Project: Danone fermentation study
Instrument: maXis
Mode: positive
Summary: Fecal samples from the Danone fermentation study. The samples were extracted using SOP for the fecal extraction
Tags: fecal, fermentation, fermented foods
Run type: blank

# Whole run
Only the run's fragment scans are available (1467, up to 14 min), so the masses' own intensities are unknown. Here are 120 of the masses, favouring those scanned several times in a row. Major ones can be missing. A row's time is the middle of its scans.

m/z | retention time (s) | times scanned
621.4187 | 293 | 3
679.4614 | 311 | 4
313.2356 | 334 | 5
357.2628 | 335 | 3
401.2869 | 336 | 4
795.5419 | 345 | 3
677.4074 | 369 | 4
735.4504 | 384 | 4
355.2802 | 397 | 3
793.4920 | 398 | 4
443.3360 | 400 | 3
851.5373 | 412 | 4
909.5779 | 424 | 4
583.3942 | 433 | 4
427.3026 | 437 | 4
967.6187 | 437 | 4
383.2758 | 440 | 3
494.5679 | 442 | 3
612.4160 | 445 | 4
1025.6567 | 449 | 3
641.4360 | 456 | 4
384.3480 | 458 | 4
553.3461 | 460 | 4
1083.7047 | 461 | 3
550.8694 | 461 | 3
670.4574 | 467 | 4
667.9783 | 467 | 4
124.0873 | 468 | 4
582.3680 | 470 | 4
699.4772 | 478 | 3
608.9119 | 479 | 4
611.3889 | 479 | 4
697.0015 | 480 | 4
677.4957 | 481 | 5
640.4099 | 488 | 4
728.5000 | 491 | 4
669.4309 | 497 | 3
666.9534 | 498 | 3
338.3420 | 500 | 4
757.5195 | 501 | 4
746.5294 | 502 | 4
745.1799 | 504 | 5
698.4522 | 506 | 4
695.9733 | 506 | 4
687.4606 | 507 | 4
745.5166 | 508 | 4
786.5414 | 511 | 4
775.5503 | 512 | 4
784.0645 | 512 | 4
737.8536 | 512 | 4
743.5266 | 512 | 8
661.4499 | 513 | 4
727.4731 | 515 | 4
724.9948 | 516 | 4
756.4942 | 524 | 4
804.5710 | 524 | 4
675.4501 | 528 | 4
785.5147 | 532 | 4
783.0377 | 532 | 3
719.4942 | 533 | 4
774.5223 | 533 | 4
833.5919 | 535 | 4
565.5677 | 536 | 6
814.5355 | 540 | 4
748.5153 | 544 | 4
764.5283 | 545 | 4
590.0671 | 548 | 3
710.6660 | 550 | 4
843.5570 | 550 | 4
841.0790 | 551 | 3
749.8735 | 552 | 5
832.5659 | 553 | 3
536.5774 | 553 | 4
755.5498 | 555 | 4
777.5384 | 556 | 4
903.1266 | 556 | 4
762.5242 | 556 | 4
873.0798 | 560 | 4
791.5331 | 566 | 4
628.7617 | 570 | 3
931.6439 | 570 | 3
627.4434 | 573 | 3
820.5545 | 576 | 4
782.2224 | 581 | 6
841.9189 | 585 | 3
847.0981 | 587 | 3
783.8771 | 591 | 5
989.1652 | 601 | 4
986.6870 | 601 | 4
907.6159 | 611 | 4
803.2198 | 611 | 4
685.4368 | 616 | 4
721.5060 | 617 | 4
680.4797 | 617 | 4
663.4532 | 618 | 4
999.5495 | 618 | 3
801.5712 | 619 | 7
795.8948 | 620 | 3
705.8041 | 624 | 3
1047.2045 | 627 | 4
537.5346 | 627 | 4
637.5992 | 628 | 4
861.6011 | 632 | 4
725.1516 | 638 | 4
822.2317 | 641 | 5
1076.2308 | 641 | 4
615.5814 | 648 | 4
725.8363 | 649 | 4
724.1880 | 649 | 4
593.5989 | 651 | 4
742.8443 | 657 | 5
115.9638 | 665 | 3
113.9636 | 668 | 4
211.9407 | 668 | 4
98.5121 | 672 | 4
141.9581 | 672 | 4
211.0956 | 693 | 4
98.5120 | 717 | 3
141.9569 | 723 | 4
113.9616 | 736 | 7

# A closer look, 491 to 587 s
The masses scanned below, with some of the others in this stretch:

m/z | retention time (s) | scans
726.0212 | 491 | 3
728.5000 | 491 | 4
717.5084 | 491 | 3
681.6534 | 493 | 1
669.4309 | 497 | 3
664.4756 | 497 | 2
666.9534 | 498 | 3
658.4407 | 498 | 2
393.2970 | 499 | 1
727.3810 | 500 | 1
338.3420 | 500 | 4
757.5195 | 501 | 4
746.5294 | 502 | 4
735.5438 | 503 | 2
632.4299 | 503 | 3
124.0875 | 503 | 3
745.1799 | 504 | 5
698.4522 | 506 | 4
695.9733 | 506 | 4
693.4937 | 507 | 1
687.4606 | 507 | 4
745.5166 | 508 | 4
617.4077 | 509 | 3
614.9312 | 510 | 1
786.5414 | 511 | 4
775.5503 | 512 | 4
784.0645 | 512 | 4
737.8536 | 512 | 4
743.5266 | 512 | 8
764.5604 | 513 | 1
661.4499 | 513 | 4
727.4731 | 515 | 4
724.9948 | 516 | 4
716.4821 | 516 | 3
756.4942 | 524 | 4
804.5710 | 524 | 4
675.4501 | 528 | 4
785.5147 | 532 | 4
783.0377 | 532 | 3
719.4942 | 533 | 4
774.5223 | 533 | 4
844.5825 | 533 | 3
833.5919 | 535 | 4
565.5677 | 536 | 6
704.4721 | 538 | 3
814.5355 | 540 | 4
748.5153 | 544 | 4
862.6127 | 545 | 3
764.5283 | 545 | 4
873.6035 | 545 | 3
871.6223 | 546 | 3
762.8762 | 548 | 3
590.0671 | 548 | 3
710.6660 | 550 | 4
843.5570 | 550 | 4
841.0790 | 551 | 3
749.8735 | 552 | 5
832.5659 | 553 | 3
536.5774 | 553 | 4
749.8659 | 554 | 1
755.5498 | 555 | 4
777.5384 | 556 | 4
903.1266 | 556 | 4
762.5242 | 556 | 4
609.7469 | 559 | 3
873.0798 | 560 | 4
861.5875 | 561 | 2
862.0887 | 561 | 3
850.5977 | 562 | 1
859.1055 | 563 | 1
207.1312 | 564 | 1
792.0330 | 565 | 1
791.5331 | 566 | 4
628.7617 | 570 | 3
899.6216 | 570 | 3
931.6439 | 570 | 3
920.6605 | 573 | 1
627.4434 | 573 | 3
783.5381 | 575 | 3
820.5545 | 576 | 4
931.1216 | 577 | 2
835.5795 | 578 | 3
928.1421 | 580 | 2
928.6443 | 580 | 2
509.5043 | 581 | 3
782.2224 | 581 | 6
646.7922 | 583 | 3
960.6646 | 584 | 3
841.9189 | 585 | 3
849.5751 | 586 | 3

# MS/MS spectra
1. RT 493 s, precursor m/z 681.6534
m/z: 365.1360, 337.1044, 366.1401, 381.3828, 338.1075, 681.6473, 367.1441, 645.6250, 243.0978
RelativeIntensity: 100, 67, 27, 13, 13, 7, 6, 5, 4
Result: Best ion formula, uncertain: C42H85N2O4+.

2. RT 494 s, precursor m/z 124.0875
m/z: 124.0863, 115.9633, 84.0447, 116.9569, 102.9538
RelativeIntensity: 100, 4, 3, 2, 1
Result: Best ion formula, uncertain: C6H10N3+.

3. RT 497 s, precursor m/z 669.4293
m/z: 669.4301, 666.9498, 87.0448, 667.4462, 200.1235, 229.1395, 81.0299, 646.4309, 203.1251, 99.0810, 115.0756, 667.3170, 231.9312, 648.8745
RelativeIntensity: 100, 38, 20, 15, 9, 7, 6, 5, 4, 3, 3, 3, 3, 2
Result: Small ions: 115.0756 C6H11O2+, 99.0810 C6H11O+, 87.0448 C4H7O2+.

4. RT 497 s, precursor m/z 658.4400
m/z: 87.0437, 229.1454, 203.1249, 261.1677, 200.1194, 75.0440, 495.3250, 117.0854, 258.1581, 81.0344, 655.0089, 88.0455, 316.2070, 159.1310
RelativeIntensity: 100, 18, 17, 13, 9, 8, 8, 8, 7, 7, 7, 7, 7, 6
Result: Small ions: 87.0437 C4H7O2+, 75.0440 C3H7O2+.

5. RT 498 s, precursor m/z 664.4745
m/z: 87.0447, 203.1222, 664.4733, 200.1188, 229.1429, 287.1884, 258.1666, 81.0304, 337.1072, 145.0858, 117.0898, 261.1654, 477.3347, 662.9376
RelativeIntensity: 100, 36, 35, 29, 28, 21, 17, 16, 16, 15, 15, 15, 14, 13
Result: Small ions: 145.0858 C7H13O3+, 87.0447 C4H7O2+.

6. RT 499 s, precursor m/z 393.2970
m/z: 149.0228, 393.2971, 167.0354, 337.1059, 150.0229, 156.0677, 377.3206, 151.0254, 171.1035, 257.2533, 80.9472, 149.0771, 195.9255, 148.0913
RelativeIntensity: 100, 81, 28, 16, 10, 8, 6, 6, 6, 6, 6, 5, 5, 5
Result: Best ion formula, uncertain: C22H42NaO4+. This scan alone may not settle the call.

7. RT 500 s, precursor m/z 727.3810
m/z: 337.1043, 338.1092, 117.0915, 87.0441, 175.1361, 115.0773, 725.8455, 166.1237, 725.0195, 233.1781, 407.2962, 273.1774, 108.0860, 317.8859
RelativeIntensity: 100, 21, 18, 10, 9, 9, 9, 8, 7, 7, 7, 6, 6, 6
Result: Small ions: 117.0915 C6H13O2+, 87.0441 C4H7O2+.

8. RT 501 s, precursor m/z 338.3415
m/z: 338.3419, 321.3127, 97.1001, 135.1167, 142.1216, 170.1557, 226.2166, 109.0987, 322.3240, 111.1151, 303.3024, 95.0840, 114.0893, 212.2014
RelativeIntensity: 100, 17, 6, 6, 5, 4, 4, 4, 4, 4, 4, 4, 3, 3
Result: Composition C22H44NO+; not identified further.

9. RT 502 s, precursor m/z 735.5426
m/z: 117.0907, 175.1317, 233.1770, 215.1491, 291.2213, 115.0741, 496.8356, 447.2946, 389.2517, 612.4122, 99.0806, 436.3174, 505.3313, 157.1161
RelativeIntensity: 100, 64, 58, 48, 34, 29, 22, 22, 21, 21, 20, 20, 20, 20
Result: Small ions: 99.0806 C6H11O+.

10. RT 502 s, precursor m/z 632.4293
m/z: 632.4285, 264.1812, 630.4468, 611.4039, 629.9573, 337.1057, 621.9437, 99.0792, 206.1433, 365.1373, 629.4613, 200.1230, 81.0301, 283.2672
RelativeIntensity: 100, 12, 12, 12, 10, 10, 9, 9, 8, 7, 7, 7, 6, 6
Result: Best ion formula, uncertain: C33H63NO8P+.

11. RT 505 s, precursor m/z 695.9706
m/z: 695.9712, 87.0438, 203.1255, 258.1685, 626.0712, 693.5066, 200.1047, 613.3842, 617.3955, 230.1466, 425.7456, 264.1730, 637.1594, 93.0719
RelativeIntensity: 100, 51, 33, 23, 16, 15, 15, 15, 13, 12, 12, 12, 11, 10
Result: Small ions: 87.0438 C4H7O2+.

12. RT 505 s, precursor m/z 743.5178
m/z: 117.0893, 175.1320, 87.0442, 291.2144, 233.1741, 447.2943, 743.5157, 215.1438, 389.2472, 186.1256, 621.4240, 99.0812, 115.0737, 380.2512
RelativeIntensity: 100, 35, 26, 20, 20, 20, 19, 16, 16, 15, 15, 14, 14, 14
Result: Small ions: 99.0812 C6H11O+, 87.0442 C4H7O2+.

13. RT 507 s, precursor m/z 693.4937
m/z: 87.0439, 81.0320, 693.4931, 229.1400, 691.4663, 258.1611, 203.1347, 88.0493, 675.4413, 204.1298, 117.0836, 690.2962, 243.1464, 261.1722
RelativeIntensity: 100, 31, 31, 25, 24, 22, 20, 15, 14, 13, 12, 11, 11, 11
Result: Small ions: 87.0439 C4H7O2+.

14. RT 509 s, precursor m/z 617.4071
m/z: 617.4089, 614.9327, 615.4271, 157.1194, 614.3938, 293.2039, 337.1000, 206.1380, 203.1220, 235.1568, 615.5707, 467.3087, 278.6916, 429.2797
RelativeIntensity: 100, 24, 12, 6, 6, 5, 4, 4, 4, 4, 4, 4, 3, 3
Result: No confident match or formula.

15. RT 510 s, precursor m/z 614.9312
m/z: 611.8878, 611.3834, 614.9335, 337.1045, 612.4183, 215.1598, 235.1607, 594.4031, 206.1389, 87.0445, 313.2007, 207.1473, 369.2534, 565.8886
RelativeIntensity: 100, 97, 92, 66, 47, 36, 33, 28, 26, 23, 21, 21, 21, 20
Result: Small ions: 87.0445 C4H7O2+.

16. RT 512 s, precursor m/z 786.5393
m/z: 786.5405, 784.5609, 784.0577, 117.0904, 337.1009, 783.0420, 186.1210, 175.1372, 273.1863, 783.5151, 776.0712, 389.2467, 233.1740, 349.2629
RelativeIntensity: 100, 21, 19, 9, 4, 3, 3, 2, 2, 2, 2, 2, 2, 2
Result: Best ion formula, uncertain: C46H77NO7P+. This scan alone may not settle the call.

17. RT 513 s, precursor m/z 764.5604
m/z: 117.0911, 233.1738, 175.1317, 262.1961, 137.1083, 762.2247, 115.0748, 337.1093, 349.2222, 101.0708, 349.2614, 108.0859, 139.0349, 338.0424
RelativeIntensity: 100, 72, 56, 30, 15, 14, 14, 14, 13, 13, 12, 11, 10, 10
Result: Tentatively the lipid PC O-36:6 (C44H78NO7P, [M+H]+). This scan alone may not settle the call. Confidence 0.69.
Assigned peaks: 349.2614 = C21H35NO3+•; 233.1738 = C12H25O4+; 175.1317 = C9H19O3+; 117.0911 = C6H13O2+; 115.0748 = C6H11O2+

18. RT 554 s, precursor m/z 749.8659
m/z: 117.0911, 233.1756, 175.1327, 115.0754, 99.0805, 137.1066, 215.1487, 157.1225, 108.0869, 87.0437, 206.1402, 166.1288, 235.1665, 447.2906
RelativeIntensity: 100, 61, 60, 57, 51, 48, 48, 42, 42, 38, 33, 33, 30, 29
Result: Small ions: 157.1225 C9H17O2+, 137.1066 C8H13N2+, 117.0911 C6H13O2+, 115.0754 C6H11O2+, 99.0805 C6H11O+, 87.0437 C4H7O2+.

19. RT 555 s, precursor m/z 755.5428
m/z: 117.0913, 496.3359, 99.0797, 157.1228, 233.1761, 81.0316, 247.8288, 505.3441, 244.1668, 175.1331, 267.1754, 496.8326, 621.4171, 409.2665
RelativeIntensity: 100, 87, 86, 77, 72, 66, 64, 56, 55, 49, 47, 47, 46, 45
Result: Small ions: 157.1228 C9H17O2+, 117.0913 C6H13O2+.

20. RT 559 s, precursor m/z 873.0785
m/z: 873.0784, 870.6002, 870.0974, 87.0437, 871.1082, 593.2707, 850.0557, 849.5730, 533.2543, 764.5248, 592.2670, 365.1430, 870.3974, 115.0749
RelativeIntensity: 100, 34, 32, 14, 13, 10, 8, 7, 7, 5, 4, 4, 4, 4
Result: Small ions: 87.0437 C4H7O2+.

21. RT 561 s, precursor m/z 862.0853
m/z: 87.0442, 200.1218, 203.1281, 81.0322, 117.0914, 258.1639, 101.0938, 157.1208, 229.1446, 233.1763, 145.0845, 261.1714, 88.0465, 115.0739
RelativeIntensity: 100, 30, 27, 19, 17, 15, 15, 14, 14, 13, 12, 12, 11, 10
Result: Small ions: 117.0914 C6H13O2+, 87.0442 C4H7O2+.

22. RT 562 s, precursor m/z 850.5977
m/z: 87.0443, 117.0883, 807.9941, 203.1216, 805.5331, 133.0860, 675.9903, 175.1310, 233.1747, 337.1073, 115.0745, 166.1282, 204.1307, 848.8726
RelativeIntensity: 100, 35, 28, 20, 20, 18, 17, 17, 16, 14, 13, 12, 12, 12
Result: Small ions: 133.0860 C6H13O3+, 87.0443 C4H7O2+.

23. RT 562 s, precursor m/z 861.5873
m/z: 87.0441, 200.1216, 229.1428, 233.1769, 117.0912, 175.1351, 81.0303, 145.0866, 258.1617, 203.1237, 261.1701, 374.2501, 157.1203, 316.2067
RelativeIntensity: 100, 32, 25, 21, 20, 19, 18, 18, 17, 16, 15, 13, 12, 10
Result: Small ions: 145.0866 C7H13O3+, 117.0912 C6H13O2+, 87.0441 C4H7O2+.

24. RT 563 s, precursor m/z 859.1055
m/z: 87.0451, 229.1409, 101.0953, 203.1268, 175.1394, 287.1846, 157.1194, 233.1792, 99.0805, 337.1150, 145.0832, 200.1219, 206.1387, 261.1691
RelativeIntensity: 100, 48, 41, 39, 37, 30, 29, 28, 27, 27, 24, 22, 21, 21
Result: Small ions: 99.0805 C6H11O+.

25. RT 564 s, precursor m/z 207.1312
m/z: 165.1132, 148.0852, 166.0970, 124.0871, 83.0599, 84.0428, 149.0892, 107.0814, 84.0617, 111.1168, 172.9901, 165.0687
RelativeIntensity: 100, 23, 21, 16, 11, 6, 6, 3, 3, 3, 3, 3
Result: Unknown.

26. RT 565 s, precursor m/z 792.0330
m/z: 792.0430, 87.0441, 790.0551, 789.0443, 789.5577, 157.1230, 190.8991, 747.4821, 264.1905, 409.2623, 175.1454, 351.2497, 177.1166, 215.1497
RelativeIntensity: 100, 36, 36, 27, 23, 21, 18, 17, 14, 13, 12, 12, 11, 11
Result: Small ions: 157.1230 C9H17O2+, 87.0441 C4H7O2+.

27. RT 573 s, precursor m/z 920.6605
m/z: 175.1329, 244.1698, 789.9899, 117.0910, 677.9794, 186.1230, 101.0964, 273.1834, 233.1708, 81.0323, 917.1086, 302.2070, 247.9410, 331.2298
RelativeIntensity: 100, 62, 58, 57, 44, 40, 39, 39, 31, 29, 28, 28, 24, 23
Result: Small ions: 117.0910 C6H13O2+, 101.0964 C6H13O+.

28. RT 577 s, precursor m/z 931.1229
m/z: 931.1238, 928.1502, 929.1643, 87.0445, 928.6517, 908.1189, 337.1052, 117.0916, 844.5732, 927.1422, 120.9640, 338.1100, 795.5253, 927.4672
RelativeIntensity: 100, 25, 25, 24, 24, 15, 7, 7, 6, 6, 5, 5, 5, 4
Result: Small ions: 117.0916 C6H13O2+, 87.0445 C4H7O2+.

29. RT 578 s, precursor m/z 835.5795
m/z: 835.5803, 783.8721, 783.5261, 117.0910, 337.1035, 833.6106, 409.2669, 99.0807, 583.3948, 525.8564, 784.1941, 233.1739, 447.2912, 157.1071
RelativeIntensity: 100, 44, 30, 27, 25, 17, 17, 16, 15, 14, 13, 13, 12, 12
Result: Small ions: 117.0910 C6H13O2+, 99.0807 C6H11O+.

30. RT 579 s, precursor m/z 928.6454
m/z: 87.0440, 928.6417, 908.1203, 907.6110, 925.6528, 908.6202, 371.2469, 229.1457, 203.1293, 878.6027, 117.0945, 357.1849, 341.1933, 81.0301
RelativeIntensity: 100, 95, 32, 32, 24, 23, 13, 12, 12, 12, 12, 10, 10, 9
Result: Small ions: 87.0440 C4H7O2+.

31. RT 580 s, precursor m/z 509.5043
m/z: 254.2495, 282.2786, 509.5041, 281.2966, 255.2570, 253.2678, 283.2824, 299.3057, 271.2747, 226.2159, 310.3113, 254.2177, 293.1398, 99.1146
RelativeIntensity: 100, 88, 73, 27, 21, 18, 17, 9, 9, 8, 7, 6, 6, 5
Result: Composition C32H65N2O2+; not identified further. This scan alone may not settle the call.

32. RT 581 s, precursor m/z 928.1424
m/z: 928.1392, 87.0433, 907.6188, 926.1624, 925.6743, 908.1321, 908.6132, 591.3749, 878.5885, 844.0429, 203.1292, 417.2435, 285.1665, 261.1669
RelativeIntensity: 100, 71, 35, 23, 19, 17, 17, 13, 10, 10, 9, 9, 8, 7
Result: Losses from the precursor: HF to 908.1321. Small ions: 87.0433 C4H7O2+.

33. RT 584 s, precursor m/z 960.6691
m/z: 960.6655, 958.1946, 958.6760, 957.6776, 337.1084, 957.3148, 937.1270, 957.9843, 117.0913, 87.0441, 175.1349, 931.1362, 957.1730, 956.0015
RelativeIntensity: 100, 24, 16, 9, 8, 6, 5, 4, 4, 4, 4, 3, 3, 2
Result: Small ions: 117.0913 C6H13O2+, 87.0441 C4H7O2+.

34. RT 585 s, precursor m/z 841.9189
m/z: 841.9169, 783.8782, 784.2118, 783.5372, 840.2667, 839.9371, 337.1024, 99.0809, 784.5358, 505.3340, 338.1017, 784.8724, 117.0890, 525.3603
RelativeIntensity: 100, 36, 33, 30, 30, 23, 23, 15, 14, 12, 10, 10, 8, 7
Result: Small ions: 99.0809 C6H11O+.

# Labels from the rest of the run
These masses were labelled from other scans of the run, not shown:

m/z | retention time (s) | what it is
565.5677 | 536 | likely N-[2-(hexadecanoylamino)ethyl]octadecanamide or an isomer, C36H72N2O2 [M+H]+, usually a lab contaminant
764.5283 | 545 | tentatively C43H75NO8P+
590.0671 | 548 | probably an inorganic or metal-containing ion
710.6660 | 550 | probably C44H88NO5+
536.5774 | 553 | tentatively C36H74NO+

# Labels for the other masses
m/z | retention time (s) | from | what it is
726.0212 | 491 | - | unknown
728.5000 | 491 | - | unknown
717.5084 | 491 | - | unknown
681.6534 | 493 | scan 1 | tentatively C42H85N2O4+
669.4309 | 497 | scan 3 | unknown
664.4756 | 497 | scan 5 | unknown
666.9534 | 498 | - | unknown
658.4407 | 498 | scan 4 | unknown
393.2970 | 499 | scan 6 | tentatively C22H42NaO4+
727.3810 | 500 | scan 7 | unknown
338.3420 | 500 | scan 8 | probably C22H44NO+
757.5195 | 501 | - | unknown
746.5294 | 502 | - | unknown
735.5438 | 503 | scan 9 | unknown
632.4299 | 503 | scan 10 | tentatively C33H63NO8P+
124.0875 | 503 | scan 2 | tentatively C6H10N3+
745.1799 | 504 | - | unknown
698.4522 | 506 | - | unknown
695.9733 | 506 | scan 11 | unknown
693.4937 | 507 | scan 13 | unknown
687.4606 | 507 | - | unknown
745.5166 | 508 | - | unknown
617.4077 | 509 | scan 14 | unknown
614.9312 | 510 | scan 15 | unknown
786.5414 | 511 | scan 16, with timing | tentatively C46H77NO7P+, though it may just be [M+Na]+ of the molecule that gives 764.5604 (tentatively PC O-36:6)
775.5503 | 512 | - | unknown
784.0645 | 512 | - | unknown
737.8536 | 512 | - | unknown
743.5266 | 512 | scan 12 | unknown
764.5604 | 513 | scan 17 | tentatively PC O-36:6, C44H78NO7P [M+H]+
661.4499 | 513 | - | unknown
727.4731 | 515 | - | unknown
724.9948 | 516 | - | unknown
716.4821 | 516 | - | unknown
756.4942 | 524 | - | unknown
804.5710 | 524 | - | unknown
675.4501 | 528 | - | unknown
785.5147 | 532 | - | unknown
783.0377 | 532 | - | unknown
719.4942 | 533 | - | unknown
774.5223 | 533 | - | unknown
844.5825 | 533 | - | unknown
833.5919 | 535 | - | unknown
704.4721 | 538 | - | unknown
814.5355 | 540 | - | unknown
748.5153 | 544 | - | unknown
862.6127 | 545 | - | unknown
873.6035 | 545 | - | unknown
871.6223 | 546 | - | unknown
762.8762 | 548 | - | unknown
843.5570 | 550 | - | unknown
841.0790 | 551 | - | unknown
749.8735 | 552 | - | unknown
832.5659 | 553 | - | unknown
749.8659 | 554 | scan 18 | unknown
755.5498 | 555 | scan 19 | unknown
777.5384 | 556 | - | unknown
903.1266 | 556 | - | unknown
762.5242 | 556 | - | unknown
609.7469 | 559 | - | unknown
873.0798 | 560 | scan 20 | unknown
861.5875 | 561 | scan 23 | unknown
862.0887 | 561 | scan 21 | unknown
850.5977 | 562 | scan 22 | unknown
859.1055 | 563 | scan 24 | unknown
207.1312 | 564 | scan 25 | unknown
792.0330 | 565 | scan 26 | unknown
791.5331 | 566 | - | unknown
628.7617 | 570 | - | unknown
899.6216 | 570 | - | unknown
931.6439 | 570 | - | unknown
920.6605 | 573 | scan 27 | unknown
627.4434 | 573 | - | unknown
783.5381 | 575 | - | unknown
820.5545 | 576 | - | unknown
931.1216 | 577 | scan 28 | unknown
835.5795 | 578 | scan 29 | unknown
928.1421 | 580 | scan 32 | unknown
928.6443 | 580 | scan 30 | unknown
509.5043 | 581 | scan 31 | probably C32H65N2O2+
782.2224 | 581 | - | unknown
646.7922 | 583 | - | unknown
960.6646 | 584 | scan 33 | unknown
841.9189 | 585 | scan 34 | unknown
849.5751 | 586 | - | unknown